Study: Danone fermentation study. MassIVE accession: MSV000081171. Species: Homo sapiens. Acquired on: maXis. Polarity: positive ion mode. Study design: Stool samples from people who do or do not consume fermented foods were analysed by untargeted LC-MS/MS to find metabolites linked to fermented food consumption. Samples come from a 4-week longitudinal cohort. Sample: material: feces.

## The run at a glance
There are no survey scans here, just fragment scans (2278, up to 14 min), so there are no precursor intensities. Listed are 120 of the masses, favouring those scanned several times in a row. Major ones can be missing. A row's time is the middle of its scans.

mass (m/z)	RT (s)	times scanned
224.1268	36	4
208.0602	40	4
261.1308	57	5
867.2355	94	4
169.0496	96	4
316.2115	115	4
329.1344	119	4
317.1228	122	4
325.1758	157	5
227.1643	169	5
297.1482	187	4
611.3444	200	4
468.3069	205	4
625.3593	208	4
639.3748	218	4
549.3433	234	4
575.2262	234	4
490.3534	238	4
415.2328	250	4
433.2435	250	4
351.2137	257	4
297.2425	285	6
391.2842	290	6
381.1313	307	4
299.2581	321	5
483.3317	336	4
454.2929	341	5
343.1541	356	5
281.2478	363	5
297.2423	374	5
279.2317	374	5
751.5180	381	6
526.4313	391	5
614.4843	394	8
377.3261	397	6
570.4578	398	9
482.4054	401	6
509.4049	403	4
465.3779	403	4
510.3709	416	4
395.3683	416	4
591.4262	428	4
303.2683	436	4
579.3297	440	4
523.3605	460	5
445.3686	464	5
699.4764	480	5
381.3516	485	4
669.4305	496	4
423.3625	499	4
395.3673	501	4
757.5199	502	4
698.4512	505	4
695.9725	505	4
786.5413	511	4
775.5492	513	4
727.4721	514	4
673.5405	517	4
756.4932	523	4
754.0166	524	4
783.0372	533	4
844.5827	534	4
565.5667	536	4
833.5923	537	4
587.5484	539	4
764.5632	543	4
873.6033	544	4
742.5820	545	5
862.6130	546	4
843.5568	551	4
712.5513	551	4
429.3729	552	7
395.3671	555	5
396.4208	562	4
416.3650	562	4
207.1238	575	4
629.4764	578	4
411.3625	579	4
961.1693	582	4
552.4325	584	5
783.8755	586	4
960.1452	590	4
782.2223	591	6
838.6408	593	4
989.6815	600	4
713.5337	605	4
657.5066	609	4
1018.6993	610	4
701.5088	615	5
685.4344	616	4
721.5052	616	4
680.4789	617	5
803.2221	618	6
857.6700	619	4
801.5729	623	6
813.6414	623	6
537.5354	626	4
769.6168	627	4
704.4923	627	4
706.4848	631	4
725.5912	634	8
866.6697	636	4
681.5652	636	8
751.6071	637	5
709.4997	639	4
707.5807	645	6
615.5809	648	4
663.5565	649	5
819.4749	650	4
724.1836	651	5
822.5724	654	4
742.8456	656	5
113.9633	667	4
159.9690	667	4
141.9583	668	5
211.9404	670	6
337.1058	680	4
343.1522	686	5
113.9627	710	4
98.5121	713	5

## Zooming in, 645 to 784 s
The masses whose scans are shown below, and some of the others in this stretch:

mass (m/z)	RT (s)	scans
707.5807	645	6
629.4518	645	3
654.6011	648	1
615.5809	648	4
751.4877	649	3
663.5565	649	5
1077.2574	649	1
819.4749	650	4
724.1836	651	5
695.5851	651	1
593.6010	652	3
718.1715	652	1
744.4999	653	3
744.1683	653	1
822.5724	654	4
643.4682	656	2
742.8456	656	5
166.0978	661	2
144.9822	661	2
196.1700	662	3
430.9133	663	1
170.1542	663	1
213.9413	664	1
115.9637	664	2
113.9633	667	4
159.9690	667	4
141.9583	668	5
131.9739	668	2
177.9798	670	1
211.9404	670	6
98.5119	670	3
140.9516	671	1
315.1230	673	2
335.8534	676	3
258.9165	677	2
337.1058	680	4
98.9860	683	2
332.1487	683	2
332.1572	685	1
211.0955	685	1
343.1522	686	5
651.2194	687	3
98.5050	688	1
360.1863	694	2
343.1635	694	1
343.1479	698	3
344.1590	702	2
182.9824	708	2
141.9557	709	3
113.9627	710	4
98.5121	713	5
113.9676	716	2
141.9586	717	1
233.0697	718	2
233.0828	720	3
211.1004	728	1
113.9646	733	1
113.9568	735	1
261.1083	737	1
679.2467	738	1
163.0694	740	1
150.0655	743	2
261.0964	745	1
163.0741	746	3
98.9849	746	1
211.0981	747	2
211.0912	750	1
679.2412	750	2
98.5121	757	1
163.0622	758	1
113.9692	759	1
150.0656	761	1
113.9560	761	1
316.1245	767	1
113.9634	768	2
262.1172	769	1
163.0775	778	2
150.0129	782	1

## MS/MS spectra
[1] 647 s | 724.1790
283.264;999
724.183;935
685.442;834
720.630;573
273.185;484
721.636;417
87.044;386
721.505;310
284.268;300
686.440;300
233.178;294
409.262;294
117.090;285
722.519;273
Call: Small ions: 87.044 C4H7O2+. Formula: undetermined. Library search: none.

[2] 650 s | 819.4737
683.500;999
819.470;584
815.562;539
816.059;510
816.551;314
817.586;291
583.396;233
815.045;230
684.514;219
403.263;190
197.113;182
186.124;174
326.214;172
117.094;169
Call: Tentative composition C36H78NaO14P2+. Another ion of the same compound would help confirm this.

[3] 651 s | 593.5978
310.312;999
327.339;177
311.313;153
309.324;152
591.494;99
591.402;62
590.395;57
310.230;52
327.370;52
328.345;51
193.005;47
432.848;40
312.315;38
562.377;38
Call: Composition C38H77N2O2+; not identified further. This scan alone may not settle the call.

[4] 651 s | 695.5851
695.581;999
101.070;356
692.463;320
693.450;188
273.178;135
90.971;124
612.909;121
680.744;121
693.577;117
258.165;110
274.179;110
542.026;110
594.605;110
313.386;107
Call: Small ions: 101.070 C4H9N2O+. Formula: undetermined. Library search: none.

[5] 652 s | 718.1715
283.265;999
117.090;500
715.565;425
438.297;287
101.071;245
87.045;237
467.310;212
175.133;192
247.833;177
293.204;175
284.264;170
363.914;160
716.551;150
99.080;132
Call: Small ions: 101.071 C4H9N2O+, 99.080 C6H11O+. Formula: undetermined. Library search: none.

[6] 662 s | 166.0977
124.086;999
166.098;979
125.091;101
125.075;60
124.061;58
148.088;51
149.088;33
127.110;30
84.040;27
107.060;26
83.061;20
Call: Likely formula C8H11N3O ([M+H]+, ion C8H12N3O+). This scan alone may not settle the call.
Peak formulas, by exact mass: 124.086 C6H10N3+ loss of C2H2O; 166.098 C8H12N3O+ (precursor)
Structure candidates for C8H11N3O [M+H]+, most likely first: N-(2,5-dimethylpyrimidin-4-yl)acetamide, CC(=O)Nc1nc(C)ncc1C (in silico) (0.08); CC(=O)Nc1cnc(C)nc1C (in silico) (0.04); CC(=O)Nc1nc(C)cnc1C (in silico) (0.03); none of these (0.85)

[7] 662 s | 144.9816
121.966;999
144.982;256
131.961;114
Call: Likely inorganic or metal-containing ion.

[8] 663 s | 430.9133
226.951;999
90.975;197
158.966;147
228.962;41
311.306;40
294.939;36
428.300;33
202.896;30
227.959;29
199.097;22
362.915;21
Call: Likely salt cluster ion.

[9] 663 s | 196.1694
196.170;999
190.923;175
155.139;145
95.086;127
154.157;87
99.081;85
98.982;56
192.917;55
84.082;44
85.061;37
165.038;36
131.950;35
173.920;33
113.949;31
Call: Likely formula C12H21NO ([M+H]+, ion C12H22NO+).

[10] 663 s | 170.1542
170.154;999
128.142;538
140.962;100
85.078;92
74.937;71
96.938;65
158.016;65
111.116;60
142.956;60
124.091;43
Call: Composition C10H20NO+; not identified further. This scan alone may not settle the call.

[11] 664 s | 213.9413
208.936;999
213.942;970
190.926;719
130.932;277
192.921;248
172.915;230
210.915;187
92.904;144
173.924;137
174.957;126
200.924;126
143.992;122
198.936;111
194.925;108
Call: Likely inorganic or metal-containing ion.

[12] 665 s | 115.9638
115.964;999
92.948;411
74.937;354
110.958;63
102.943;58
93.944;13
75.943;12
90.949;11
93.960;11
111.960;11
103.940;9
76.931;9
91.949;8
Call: Likely inorganic or metal-containing ion.

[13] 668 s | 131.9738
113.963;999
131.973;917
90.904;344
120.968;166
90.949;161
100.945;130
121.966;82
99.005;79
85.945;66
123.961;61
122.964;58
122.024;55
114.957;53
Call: Likely inorganic or metal-containing ion.

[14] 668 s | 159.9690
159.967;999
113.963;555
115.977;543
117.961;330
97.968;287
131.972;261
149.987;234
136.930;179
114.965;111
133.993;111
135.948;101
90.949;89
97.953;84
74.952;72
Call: Likely inorganic or metal-containing ion.

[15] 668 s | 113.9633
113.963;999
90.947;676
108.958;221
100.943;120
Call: Probably not a sample metabolite as such: iron adduct ion, FeC2H4NO+. This scan alone may not settle the call.

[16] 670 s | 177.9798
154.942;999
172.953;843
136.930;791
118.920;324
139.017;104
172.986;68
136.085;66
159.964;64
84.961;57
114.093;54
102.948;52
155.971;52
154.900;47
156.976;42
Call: Likely inorganic or metal-containing ion.

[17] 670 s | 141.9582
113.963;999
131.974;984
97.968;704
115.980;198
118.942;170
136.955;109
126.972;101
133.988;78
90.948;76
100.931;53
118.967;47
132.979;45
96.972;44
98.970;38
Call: Likely inorganic or metal-containing ion.

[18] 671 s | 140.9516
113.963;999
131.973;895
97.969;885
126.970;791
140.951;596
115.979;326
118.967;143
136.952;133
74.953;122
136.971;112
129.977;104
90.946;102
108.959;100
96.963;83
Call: Likely inorganic or metal-containing ion.

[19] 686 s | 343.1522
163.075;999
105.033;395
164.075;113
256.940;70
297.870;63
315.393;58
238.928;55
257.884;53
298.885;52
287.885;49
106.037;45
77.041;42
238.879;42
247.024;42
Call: Tentatively Di(propylene glycol) dibenzoate, CC(COCC(C)OC(=O)c1ccccc1)OC(=O)c1ccccc1 or a related isomer (C20H22O5, [M+H]+). This scan alone may not settle the call.
Peak formulas, by exact mass: 105.033 C7H5O+; 163.075 C10H11O2+
Structure candidates for C20H22O5 [M+H]+, most likely first: Di(propylene glycol) dibenzoate, CC(COCC(C)OC(=O)c1ccccc1)OC(=O)c1ccccc1 (0.39); 3-(3-benzoyloxypropoxy)propyl benzoate, O=C(OCCCOCCCOC(=O)c1ccccc1)c1ccccc1 (0.08); 2-(2-benzoyloxypropoxy)propyl benzoate, CC(COC(=O)c1ccccc1)OCC(C)OC(=O)c1ccccc1 (0.07); none of these (0.46)

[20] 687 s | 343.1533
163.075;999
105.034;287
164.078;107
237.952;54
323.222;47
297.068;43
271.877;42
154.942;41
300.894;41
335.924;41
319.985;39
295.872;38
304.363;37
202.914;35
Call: Tentatively Di(propylene glycol) dibenzoate, CC(COCC(C)OC(=O)c1ccccc1)OC(=O)c1ccccc1 or a related isomer (C20H22O5, [M+H]+). This scan alone may not settle the call.
Peak formulas, by exact mass: 105.034 C7H5O+; 163.075 C10H11O2+
Structure candidates for C20H22O5 [M+H]+, most likely first: Di(propylene glycol) dibenzoate, CC(COCC(C)OC(=O)c1ccccc1)OC(=O)c1ccccc1 (0.39); 3-(3-benzoyloxypropoxy)propyl benzoate, O=C(OCCCOCCCOC(=O)c1ccccc1)c1ccccc1 (0.04); 2-(2-benzoyloxypropoxy)propyl benzoate, CC(COC(=O)c1ccccc1)OCC(C)OC(=O)c1ccccc1 (0.04); none of these (0.53)

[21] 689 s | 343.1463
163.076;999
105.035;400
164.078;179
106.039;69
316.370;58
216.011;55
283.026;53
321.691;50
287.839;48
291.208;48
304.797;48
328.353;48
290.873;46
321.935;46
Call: Tentative composition C19H23N2O2S+. This scan alone may not settle the call.
Peak formulas, by exact mass: 163.076 C10H11O2+; 216.011 C11H6NO2S+

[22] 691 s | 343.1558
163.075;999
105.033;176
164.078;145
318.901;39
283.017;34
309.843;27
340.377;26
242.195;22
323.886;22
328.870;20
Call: Tentatively Di(propylene glycol) dibenzoate, CC(COCC(C)OC(=O)c1ccccc1)OC(=O)c1ccccc1 or a related isomer (C20H22O5, [M+H]+). This scan alone may not settle the call.
Peak formulas, by exact mass: 105.033 C7H5O+; 163.075 C10H11O2+
Structure candidates for C20H22O5 [M+H]+, most likely first: Di(propylene glycol) dibenzoate, CC(COCC(C)OC(=O)c1ccccc1)OC(=O)c1ccccc1 (0.42); 2-(2-benzoyloxypropoxy)propyl benzoate, CC(COC(=O)c1ccccc1)OCC(C)OC(=O)c1ccccc1 (0.03); none of these (0.55)

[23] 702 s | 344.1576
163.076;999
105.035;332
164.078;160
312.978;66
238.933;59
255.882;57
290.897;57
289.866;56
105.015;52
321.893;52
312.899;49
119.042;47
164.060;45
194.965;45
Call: Tentatively Di(propylene glycol) dibenzoate, CC(COCC(C)OC(=O)c1ccccc1)OC(=O)c1ccccc1 or a related isomer (C20H22O5, [M+H]+). The selected precursor is its M+1 isotope peak.

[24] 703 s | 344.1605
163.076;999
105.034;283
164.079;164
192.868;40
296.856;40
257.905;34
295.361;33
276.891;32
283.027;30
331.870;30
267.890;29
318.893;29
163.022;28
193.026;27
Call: Ranked ion formulas (unconfirmed): C18H22N3O4+ 0.67. If right, neutral C18H21N3O4, [M+H]+. Assuming C18H22N3O4+: fragment formulas: 163.076 C10H11O2+, 105.034 C7H5O+. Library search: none.

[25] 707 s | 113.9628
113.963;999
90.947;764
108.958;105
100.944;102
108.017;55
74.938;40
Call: Probably not a sample metabolite as such: iron adduct ion, FeC2H4NO+. This scan alone may not settle the call.

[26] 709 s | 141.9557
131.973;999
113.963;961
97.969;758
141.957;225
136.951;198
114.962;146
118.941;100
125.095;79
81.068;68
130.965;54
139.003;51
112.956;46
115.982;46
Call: Likely inorganic or metal-containing ion.

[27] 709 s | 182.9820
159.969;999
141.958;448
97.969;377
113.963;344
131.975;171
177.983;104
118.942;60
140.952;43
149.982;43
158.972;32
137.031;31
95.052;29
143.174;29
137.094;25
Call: Likely inorganic or metal-containing ion.

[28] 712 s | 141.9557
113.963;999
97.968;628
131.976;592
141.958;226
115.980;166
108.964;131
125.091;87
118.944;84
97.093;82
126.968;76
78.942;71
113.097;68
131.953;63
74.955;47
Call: Likely inorganic or metal-containing ion.

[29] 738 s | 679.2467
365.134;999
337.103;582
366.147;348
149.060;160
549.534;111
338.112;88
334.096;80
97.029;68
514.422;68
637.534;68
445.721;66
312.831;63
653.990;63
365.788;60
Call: Tentative composition C35H35N8O5S+. This scan alone may not settle the call.
Peak formulas, by exact mass: 338.112 C18H16N3O4+
Structure candidates for C35H34N8O5S [M+H]+, most likely first: [C-]#[N+]C(=Cc1cc2c(s1)-c1ccc(N(C)CCOC(=O)NCc3ccc(COc4nc(N)nc5nc[nH]c45)cc3)cc1C2(C)C)C(=O)OC (0.13); COC(=O)C(C#N)=Cc1cc2c(s1)-c1ccc(N(C)CCOC(=O)NCc3ccc(COc4nc(N)nc5nc[nH]c45)cc3)cc1C2(C)C (0.07); none of these (0.80)

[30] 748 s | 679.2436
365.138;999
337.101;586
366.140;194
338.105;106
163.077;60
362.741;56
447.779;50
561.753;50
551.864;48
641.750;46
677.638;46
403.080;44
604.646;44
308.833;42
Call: Likely formula C35H34N8O5S ([M+H]+, ion C35H35N8O5S+). This scan alone may not settle the call.
Structure candidates for C35H34N8O5S [M+H]+, most likely first: [C-]#[N+]C(=Cc1cc2c(s1)-c1ccc(N(C)CCOC(=O)NCc3ccc(COc4nc(N)nc5nc[nH]c45)cc3)cc1C2(C)C)C(=O)OC (0.21); COC(=O)C(C#N)=Cc1cc2c(s1)-c1ccc(N(C)CCOC(=O)NCc3ccc(COc4nc(N)nc5nc[nH]c45)cc3)cc1C2(C)C (0.09); none of these (0.70)

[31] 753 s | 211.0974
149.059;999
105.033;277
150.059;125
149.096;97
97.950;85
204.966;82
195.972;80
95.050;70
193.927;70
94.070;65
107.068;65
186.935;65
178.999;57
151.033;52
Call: Likely 2-(2-Hydroxyethoxy)ethyl benzoate, O=C(OCCOCCO)c1ccccc1 (C11H14O4, [M+H]+). Likely class: Benzene and substituted derivatives. This scan alone may not settle the call.
Peak formulas, by exact mass: 95.050 C6H7O+; 105.033 C7H5O+ benzoyl; 149.059 C9H9O2+ (*CCOC(=O)c1ccccc1); 149.096 C10H13O+ loss of CH2O3
Structure candidates for C11H14O4 [M+H]+, most likely first: 2-(2-Hydroxyethoxy)ethyl benzoate, O=C(OCCOCCO)c1ccccc1 (0.75); none of these (0.25)

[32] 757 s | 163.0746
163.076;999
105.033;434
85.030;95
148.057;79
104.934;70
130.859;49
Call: Tentative composition C10H11O2+.
Peak formulas, by exact mass: 105.033 C7H5O+ loss of C3H6O; 163.076 C10H11O2+ (precursor)
Structure candidates for C10H10O2 [M+H]+, most likely first: Benzoylacetone, CC(=O)CC(=O)c1ccccc1 (0.34); none of these (0.66)

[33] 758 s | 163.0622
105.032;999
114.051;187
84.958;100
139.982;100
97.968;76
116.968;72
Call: Likely formula C7H6N4O ([M+H]+, ion C7H7N4O+). This scan alone may not settle the call.
Peak formulas, by exact mass: 105.032 C5H3N3+•

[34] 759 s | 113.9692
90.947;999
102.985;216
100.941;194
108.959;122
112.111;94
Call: Likely inorganic or metal-containing ion.

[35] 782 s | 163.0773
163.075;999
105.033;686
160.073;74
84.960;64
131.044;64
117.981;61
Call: Likely formula C10H10O2 ([M+H]+, ion C10H11O2+).
Peak formulas, by exact mass: 105.033 C7H5O+ loss of C3H6O; 163.075 C10H11O2+ (precursor)
Structure candidates for C10H10O2 [M+H]+, most likely first: Allyl benzoate, C=CCOC(=O)c1ccccc1 (0.07); 1-(7-methoxycyclohepta-1,3,4,6-tetraen-1-yl)ethanone, COC1=CC=C=CC=C1C(C)=O (0.06); Benzoylacetone, CC(=O)CC(=O)c1ccccc1 (0.04); none of these (0.83)

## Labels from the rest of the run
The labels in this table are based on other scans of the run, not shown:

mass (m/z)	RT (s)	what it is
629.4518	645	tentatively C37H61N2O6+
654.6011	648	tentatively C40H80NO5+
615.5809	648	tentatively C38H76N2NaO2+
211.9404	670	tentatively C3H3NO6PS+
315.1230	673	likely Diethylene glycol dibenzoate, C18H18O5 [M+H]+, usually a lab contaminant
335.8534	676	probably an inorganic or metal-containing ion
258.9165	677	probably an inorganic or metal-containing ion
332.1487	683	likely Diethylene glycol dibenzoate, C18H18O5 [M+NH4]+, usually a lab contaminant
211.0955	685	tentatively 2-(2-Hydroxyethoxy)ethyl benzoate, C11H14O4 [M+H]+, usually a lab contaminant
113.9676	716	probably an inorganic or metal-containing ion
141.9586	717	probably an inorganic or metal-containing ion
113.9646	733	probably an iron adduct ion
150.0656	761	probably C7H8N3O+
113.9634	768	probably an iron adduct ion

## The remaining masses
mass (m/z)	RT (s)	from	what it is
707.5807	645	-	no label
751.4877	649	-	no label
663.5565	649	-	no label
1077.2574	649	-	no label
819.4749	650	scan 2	tentatively C36H78NaO14P2+
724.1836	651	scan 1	no label
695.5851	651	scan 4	no label
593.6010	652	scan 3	probably C38H77N2O2+
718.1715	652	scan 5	no label
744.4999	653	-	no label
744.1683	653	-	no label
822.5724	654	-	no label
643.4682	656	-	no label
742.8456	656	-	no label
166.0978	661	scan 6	probably C8H11N3O [M+H]+
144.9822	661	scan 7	probably an inorganic or metal-containing ion
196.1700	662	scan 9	probably C12H21NO [M+H]+
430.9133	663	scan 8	probably a salt cluster ion
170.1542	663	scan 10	probably C10H20NO+
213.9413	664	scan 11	probably an inorganic or metal-containing ion
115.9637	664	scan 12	probably an inorganic or metal-containing ion
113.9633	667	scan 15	probably an iron adduct ion
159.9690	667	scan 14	probably an inorganic or metal-containing ion
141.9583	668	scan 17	probably an inorganic or metal-containing ion
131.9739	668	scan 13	probably an inorganic or metal-containing ion
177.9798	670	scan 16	probably an inorganic or metal-containing ion
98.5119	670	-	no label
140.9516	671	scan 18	probably an inorganic or metal-containing ion
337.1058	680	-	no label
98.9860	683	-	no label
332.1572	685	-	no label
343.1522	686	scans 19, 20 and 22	tentatively Di(propylene glycol) dibenzoate or an isomer, C20H22O5 [M+H]+, usually a lab contaminant
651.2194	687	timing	probably [2M+Na]+ of the molecule that gives 332.1487 (likely Diethylene glycol dibenzoate), usually a lab contaminant
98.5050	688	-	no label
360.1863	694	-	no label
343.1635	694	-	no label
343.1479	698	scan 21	tentatively C19H23N2O2S+
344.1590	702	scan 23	perhaps an isotope peak of C20H23O5+
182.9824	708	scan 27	probably an inorganic or metal-containing ion
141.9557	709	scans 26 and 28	probably an inorganic or metal-containing ion
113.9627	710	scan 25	probably an iron adduct ion
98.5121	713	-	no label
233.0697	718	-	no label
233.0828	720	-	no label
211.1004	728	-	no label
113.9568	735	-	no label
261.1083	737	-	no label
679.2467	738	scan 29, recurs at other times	tentatively C35H35N8O5S+ (perhaps background, or a peak's tail)
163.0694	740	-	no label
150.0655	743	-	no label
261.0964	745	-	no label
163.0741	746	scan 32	tentatively C10H11O2+
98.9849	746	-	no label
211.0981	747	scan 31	likely 2-(2-Hydroxyethoxy)ethyl benzoate, C11H14O4 [M+H]+, usually a lab contaminant
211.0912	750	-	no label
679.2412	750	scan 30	probably C35H34N8O5S [M+H]+
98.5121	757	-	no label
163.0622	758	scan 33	probably C7H6N4O [M+H]+
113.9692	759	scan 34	probably an inorganic or metal-containing ion
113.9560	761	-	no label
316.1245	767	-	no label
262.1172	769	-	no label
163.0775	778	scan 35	probably C10H10O2 [M+H]+
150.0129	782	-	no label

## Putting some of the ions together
- At 683 s, 2 masses probably come from one molecule, likely Diethylene glycol dibenzoate (C18H18O5), usually a lab contaminant: 332.1487 [M+NH4]+ and 651.2194 [2M+Na]+.